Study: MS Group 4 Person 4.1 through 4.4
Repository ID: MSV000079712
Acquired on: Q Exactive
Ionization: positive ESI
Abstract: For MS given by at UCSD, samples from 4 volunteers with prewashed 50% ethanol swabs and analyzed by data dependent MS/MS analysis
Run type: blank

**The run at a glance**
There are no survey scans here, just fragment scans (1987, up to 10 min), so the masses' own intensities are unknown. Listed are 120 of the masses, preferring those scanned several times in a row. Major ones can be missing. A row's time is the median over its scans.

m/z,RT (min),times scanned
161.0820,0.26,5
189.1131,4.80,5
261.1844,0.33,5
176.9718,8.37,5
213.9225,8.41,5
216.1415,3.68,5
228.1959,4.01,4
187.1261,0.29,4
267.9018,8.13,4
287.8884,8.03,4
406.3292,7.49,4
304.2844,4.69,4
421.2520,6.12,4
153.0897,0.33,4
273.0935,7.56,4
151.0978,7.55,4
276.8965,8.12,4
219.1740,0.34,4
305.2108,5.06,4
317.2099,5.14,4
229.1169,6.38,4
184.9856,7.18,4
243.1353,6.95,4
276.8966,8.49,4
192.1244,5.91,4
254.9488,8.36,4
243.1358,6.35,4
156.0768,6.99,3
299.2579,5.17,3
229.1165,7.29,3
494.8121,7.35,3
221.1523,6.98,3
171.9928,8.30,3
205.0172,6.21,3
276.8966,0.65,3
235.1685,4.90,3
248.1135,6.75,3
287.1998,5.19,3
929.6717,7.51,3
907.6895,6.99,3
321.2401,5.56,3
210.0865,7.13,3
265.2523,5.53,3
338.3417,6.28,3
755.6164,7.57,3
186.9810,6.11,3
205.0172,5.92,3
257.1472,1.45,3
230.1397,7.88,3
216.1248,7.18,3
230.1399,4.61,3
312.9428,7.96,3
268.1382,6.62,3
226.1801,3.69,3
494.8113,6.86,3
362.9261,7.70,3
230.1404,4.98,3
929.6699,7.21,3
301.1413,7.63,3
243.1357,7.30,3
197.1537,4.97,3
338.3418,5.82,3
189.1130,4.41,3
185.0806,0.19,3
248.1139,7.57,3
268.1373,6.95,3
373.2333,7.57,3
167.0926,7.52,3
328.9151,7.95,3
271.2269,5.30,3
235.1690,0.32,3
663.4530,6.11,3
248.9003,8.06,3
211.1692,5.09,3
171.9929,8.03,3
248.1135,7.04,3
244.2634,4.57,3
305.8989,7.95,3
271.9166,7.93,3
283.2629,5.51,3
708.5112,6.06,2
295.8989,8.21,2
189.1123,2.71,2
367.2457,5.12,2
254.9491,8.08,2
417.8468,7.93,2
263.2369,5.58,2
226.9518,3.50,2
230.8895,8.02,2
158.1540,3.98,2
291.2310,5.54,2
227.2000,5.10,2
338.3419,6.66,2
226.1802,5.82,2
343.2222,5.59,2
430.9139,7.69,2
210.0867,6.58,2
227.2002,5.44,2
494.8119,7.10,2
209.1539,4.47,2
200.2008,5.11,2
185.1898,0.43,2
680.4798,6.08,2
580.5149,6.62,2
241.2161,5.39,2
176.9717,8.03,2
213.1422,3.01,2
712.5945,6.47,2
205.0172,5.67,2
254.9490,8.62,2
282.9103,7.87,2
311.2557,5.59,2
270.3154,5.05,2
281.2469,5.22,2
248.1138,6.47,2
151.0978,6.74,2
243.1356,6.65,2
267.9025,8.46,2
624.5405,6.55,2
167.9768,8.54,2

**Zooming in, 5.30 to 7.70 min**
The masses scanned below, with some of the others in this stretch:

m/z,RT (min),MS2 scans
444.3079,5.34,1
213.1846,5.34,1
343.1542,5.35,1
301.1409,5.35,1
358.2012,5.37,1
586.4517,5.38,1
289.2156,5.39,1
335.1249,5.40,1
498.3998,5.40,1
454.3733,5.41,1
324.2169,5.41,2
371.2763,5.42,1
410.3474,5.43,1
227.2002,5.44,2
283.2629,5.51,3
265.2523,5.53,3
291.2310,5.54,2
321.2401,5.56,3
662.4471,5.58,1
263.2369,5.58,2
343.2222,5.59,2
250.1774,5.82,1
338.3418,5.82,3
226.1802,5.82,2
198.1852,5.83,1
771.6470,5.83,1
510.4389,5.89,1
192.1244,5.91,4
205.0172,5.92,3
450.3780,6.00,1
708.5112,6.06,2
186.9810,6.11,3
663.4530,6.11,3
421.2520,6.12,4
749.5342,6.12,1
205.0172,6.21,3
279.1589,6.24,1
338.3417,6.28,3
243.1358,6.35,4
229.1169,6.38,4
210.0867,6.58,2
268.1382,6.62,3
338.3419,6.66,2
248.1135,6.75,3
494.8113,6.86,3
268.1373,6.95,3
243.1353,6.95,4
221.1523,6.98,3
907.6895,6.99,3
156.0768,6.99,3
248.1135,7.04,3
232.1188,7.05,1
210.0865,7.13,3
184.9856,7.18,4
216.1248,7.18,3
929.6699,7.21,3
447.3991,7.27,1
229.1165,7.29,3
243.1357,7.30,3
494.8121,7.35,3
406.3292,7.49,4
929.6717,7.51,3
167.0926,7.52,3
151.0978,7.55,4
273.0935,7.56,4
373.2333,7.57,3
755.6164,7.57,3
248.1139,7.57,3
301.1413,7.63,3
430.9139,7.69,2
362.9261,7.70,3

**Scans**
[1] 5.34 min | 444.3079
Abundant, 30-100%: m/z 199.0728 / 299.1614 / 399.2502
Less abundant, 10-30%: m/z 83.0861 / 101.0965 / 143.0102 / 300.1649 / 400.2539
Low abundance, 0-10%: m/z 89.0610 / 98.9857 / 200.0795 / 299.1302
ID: Ion C20H47NO7P+, likely [M+NH4]+ of C20H43O7P; structure open.

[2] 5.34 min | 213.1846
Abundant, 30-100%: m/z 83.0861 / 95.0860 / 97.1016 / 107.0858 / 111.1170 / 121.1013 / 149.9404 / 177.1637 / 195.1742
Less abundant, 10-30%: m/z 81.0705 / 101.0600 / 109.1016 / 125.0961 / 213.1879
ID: Tentatively delta-Tridecalactone, CCCCCCCCC1CCCC(=O)O1 or a related isomer (C13H24O2, [M+H]+). (p = 0.59). Class: Lactones.
Peak formulas, by exact mass: 213.1879 C13H25O2+ precursor | 195.1742 C13H23O+ (loss of H2O) | 177.1637 C13H21+ (loss of 2 H2O) | 125.0961 C8H13O+ (loss of C5H12O) | 111.1170 C8H15+ | 109.1016 C8H13+ | 107.0858 C8H11+ | 101.0600 C5H9O2+ | 97.1016 C7H13+ | 95.0860 C7H11+ | 83.0861 C6H11+ | 81.0705 C6H9+

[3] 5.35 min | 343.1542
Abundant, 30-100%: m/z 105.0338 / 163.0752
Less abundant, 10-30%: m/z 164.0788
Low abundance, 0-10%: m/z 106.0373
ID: [M+H]+ of C20H22O5; best candidate, uncertain: Di(propylene glycol) dibenzoate, CC(COCC(C)OC(=O)c1ccccc1)OC(=O)c1ccccc1. (p = 0.61). Class: Benzene and substituted derivatives.
Peak formulas, by exact mass: 163.0752 C10H11O2+ | 105.0338 C7H5O+
Possible structures for C20H22O5 [M+H]+ (probability): Di(propylene glycol) dibenzoate, CC(COCC(C)OC(=O)c1ccccc1)OC(=O)c1ccccc1 0.61 | 2-(2-benzoyloxypropoxy)propyl benzoate, CC(COC(=O)c1ccccc1)OCC(C)OC(=O)c1ccccc1 0.11 | 3-(3-benzoyloxypropoxy)propyl benzoate, O=C(OCCCOCCCOC(=O)c1ccccc1)c1ccccc1 0.10 | 2-(1-benzoyloxypropan-2-yloxy)propyl benzoate, CC(COC(=O)c1ccccc1)OC(C)COC(=O)c1ccccc1 0.09 | other 0.09

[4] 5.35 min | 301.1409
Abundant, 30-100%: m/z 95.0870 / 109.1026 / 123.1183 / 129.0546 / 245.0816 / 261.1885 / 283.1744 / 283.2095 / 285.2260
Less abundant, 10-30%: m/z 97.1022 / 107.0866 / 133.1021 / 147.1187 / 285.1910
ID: Low-mass fragments fit 133.1021 C10H13+.

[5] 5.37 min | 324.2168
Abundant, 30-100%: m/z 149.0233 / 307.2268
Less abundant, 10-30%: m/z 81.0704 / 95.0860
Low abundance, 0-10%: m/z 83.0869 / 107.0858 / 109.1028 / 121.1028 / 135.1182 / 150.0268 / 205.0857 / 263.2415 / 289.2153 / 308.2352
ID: Ion C18H30NO4+, likely [M+NH4]+ of C18H26O4; structure open. This scan alone may not settle the call. (p = 0.89).
Peak formulas, by exact mass: 149.0233 C8H5O3+ | 135.1182 C10H15+ | 107.0858 C8H11+ | 95.0860 C7H11+ | 81.0704 C6H9+

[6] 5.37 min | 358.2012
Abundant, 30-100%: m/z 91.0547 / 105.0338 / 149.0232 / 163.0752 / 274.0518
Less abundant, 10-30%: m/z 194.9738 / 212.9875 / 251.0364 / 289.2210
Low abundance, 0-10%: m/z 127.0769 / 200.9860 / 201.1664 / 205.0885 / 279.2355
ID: Best ion formula, uncertain: C21H28NO4+. (p = 0.75).
Peak formulas, by exact mass: 163.0752 C10H11O2+ | 149.0232 C8H5O3+ | 105.0338 C7H5O+ | 91.0547 C7H7+

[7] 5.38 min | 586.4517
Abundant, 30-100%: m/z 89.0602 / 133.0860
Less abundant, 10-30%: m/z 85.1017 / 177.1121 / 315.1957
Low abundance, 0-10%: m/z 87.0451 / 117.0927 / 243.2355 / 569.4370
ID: [M+NH4]+ of C29H60O10; probably CCCCCCCCCCCOCCOCCOCCOCCOCCOCCOCCOCCOCCO or a near isomer. (p = 0.70). Class: Organooxygen compounds.
Peak formulas, by exact mass: 315.1957 C20H27O3+ | 177.1121 C8H17O4+ | 133.0860 C6H13O3+ | 89.0602 C4H9O2+ | 87.0451 C4H7O2+ | 85.1017 C6H13+

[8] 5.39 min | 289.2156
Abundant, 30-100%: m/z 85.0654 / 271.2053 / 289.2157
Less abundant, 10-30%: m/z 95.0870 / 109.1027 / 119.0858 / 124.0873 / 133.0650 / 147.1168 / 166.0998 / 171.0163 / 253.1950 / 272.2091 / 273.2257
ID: Composition C19H29O2+; not identified further.

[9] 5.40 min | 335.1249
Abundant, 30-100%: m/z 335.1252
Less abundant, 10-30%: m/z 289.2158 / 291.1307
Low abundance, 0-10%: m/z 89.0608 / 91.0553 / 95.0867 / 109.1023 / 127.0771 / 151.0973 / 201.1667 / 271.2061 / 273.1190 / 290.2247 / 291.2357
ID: Composition C19H20NaO4+; not identified further. Another ion of the same compound would help confirm this.

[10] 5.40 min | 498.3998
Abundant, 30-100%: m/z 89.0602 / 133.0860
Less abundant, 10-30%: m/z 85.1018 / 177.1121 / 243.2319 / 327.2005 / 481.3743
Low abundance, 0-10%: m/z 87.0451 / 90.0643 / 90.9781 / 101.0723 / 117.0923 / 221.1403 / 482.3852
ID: Tentatively CCCCCCCCCCCOCCOCCOCCOCCOCCOCCOCCO or a related isomer (C25H52O8, [M+NH4]+). (p = 0.56). Class: Organooxygen compounds.
Peak formulas, by exact mass: 481.3743 C25H53O8+ (loss of NH3) | 243.2319 C15H31O2+ | 177.1121 C8H17O4+ | 133.0860 C6H13O3+ | 117.0923 C6H13O2+ | 89.0602 C4H9O2+ | 87.0451 C4H7O2+ | 85.1018 C6H13+

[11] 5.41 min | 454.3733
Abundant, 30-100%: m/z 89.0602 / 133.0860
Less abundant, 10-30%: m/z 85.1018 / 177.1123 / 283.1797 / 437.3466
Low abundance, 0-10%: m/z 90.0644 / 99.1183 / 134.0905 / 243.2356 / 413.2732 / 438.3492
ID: Ion C23H52NO7+, likely [M+NH4]+ of C23H48O7; structure open. (p = 0.91). Class: Organooxygen compounds. This scan alone may not settle the call.
Peak formulas, by exact mass: 177.1123 C8H17O4+ | 133.0860 C6H13O3+ | 89.0602 C4H9O2+ | 85.1018 C6H13+
Possible structures for C23H48O7 [M+NH4]+ (probability): CCCCCCCCCCCOCCOCCOCCOCCOCCOCCO 0.12 | CCCCCCCCCC(C)OCCOCCOCCOCCOCCOCCO (in silico) 0.10 | CCCCCCC(CCCC)OCCOCCOCCOCCOCCOCCO 0.03 | other 0.75

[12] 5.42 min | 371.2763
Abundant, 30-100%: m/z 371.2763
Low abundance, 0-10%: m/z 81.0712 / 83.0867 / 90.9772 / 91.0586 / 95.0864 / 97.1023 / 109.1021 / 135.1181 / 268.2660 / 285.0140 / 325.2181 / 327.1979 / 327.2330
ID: Composition C19H40NaO5+; not identified further. Another ion of the same compound would help confirm this.

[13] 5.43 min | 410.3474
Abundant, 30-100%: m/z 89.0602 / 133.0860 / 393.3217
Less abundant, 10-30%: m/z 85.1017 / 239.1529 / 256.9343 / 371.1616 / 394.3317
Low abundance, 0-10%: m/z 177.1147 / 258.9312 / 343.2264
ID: Tentatively 2-[2-[2-[2-(2-undecoxyethoxy)ethoxy]ethoxy]ethoxy]ethanol, CCCCCCCCCCCOCCOCCOCCOCCOCCO or a related isomer (C21H44O6, [M+NH4]+). (p = 0.64). Class: Organooxygen compounds.
Peak formulas, by exact mass: 393.3217 C21H45O6+ (loss of NH3) | 85.1017 C6H13+

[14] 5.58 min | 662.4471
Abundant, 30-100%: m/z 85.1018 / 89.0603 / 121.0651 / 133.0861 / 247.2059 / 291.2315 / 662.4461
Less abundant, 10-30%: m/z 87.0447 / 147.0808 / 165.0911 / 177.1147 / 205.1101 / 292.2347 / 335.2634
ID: Composition C34H64NO11+; not identified further. (p = 0.99).
Peak formulas, by exact mass: 662.4461 C34H64NO11+ precursor | 247.2059 C17H27O+ | 205.1101 C12H15NO2+• | 177.1147 C11H15NO+• | 165.0911 C10H13O2+ | 147.0808 C10H11O+ | 133.0861 C6H13O3+ | 121.0651 C8H9O+ | 89.0603 C4H9O2+ | 87.0447 C4H7O2+ | 85.1018 C6H13+

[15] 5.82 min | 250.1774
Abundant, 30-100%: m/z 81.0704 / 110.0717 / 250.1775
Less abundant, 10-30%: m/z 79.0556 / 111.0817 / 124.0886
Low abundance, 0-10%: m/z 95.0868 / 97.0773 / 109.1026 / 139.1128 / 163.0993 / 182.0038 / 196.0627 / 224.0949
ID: Low-mass fragments fit 139.1128 C9H15O+, 81.0704 C6H9+.

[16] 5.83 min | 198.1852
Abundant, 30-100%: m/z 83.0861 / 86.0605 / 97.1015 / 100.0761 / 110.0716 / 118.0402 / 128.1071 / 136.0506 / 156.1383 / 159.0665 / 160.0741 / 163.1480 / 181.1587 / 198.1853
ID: Ion C12H24NO+, likely [M+H]+ of C12H23NO; structure open.

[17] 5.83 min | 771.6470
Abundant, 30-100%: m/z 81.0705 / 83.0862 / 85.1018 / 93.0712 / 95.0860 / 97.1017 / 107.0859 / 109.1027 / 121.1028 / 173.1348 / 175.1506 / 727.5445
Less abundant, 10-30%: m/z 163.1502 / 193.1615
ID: Low-mass fragments fit 107.0859 C8H11+, 97.1017 C7H13+, 95.0860 C7H11+, 85.1018 C6H13+, 83.0862 C6H11+, 81.0705 C6H9+.

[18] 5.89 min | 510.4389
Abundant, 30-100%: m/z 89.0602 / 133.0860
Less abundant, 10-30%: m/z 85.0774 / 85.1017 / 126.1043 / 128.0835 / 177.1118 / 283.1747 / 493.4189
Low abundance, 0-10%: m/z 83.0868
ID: Ion C27H60NO7+, likely [M+NH4]+ of C27H56O7; structure open. (p = 0.97).
Peak formulas, by exact mass: 85.1017 C6H13+ | 83.0868 C6H11+
Possible structures for C27H56O7 [M+NH4]+ (probability): CCCCCCCCCCCCCCCOCCOCCOCCOCCOCCOCCO 0.50 | other 0.50

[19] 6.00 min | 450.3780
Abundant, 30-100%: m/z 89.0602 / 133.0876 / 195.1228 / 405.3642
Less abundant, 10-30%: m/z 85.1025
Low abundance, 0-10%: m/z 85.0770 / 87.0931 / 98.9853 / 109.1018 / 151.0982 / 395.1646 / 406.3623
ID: Low-mass fragments fit 151.0982 C7H11N4+, 109.1018 C8H13+, 89.0602 C4H9O2+. Possible markers: 89.0602 (polyethylene glycol unit).

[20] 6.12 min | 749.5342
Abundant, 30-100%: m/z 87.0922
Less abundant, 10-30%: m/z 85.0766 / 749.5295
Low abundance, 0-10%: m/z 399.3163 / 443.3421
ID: Low-mass fragments fit 87.0922 C4H11N2+, 85.0766 C4H9N2+.

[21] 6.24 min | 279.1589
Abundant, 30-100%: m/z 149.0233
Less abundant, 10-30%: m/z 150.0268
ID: Ion C16H23O4+, likely [M+H]+ of C16H22O4; structure open. (p = 0.90). Class: Benzene and substituted derivatives.
Peak formulas, by exact mass: 149.0233 C8H5O3+

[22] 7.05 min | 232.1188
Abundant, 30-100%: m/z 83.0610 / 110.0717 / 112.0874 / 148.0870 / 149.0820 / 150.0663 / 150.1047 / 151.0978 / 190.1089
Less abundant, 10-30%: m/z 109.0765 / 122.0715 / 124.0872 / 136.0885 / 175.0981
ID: Ranked ion formulas (unconfirmed): C11H14N5O+, score 0.62. Top candidate: [M+H]+ of C11H13N5O. Assuming C11H14N5O+: peaks explained: 190.1089 C9H12N5+, 175.0981 C9H11N4+, 151.0978 C7H11N4+, 150.0663 C7H8N3O+, 149.0820 C7H9N4+, 148.0870 C8H10N3+, 124.0872 C6H10N3+, 122.0715 C6H8N3+, 112.0874 C5H10N3+, 110.0717 C5H8N3+, 109.0765 C6H9N2+, 83.0610 C4H7N2+. Losses from the precursor: C2H2O to 190.1089.

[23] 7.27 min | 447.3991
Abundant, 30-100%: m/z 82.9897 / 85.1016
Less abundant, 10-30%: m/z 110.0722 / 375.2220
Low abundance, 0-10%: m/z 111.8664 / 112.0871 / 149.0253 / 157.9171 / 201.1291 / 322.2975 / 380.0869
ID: Low-mass fragments fit 112.0871 C5H10N3+, 85.1016 C6H13+.

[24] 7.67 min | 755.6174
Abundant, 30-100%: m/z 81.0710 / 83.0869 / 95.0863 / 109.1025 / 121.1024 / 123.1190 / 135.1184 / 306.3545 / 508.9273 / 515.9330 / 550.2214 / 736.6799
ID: Best ion formula, uncertain: C48H83O6+.

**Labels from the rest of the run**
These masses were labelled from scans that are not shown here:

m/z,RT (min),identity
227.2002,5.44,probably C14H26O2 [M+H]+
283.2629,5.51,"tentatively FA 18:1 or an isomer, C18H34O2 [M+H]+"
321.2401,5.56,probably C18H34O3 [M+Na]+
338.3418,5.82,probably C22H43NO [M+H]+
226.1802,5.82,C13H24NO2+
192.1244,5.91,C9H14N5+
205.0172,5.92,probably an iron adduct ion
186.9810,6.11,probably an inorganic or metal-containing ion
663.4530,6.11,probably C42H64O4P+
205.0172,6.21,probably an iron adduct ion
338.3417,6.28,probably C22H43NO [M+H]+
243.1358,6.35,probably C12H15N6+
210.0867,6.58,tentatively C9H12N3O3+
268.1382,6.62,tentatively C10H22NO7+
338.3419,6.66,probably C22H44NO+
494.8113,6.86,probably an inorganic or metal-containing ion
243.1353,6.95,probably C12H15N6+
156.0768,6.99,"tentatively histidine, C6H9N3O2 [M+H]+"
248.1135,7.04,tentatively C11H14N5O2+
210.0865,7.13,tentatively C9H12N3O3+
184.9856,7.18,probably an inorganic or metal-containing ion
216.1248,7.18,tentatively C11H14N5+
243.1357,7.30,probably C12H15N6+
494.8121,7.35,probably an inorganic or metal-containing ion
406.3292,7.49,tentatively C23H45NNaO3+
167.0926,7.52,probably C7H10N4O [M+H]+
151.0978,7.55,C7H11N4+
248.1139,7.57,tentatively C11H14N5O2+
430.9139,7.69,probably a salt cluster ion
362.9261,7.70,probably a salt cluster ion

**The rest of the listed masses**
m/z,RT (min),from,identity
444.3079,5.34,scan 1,probably C20H43O7P [M+NH4]+
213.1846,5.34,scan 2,"tentatively delta-Tridecalactone or an isomer, C13H24O2 [M+H]+"
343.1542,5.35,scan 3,"tentatively Di(propylene glycol) dibenzoate, C20H22O5 [M+H]+, usually a lab contaminant"
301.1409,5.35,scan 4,no label
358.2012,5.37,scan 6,tentatively C21H28NO4+
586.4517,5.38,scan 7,"likely CCCCCCCCCCCOCCOCCOCCOCCOCCOCCOCCOCCOCCO or an isomer, C29H60O10 [M+NH4]+, usually a lab contaminant"
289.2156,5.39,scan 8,probably C19H29O2+
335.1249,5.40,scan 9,probably C19H20NaO4+
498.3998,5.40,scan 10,"tentatively CCCCCCCCCCCOCCOCCOCCOCCOCCOCCOCCO or an isomer, C25H52O8 [M+NH4]+, usually a lab contaminant"
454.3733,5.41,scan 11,probably C23H48O7 [M+NH4]+
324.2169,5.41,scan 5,probably C18H26O4 [M+NH4]+
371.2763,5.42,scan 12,probably C19H40NaO5+
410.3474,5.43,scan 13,"tentatively 2-[2-[2-[2-(2-undecoxyethoxy)ethoxy]ethoxy]ethoxy]ethanol or an isomer, C21H44O6 [M+NH4]+, usually a lab contaminant"
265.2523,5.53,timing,probably [M+H-H2O]+ of the molecule that gives 283.2629 (tentatively FA 18:1 or an isomer)
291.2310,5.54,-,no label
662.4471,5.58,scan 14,"C34H64NO11+, in a PEG-type series, so probably a contaminant"
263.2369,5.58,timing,probably [M+H-2H2O]+ of the molecule that gives 321.2401 (C18H34O3)
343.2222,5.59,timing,probably [M+2Na-H]+ of the molecule that gives 321.2401 (C18H34O3)
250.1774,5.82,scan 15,no label
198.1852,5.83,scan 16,probably C12H23NO [M+H]+
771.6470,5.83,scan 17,no label
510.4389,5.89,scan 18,probably C27H56O7 [M+NH4]+
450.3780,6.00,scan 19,no label
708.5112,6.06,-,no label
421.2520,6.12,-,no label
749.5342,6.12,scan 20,no label
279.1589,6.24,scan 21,probably C16H22O4 [M+H]+
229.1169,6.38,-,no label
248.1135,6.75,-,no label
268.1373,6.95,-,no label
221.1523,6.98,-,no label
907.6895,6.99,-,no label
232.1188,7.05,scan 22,no label
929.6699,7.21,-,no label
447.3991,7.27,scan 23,no label
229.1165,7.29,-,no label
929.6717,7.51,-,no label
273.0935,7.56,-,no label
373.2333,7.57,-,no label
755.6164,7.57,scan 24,tentatively C48H83O6+
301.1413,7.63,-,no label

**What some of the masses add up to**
- At 5.51 min, 2 masses probably come from one molecule, tentatively FA 18:1 or an isomer (C18H34O2): 283.2629 [M+H]+ and 265.2523 [M+H-H2O]+.
- At 5.56 min, 3 masses probably come from one molecule, C18H34O3: 321.2401 [M+Na]+, 263.2369 [M+H-2H2O]+ and 343.2222 [M+2Na-H]+.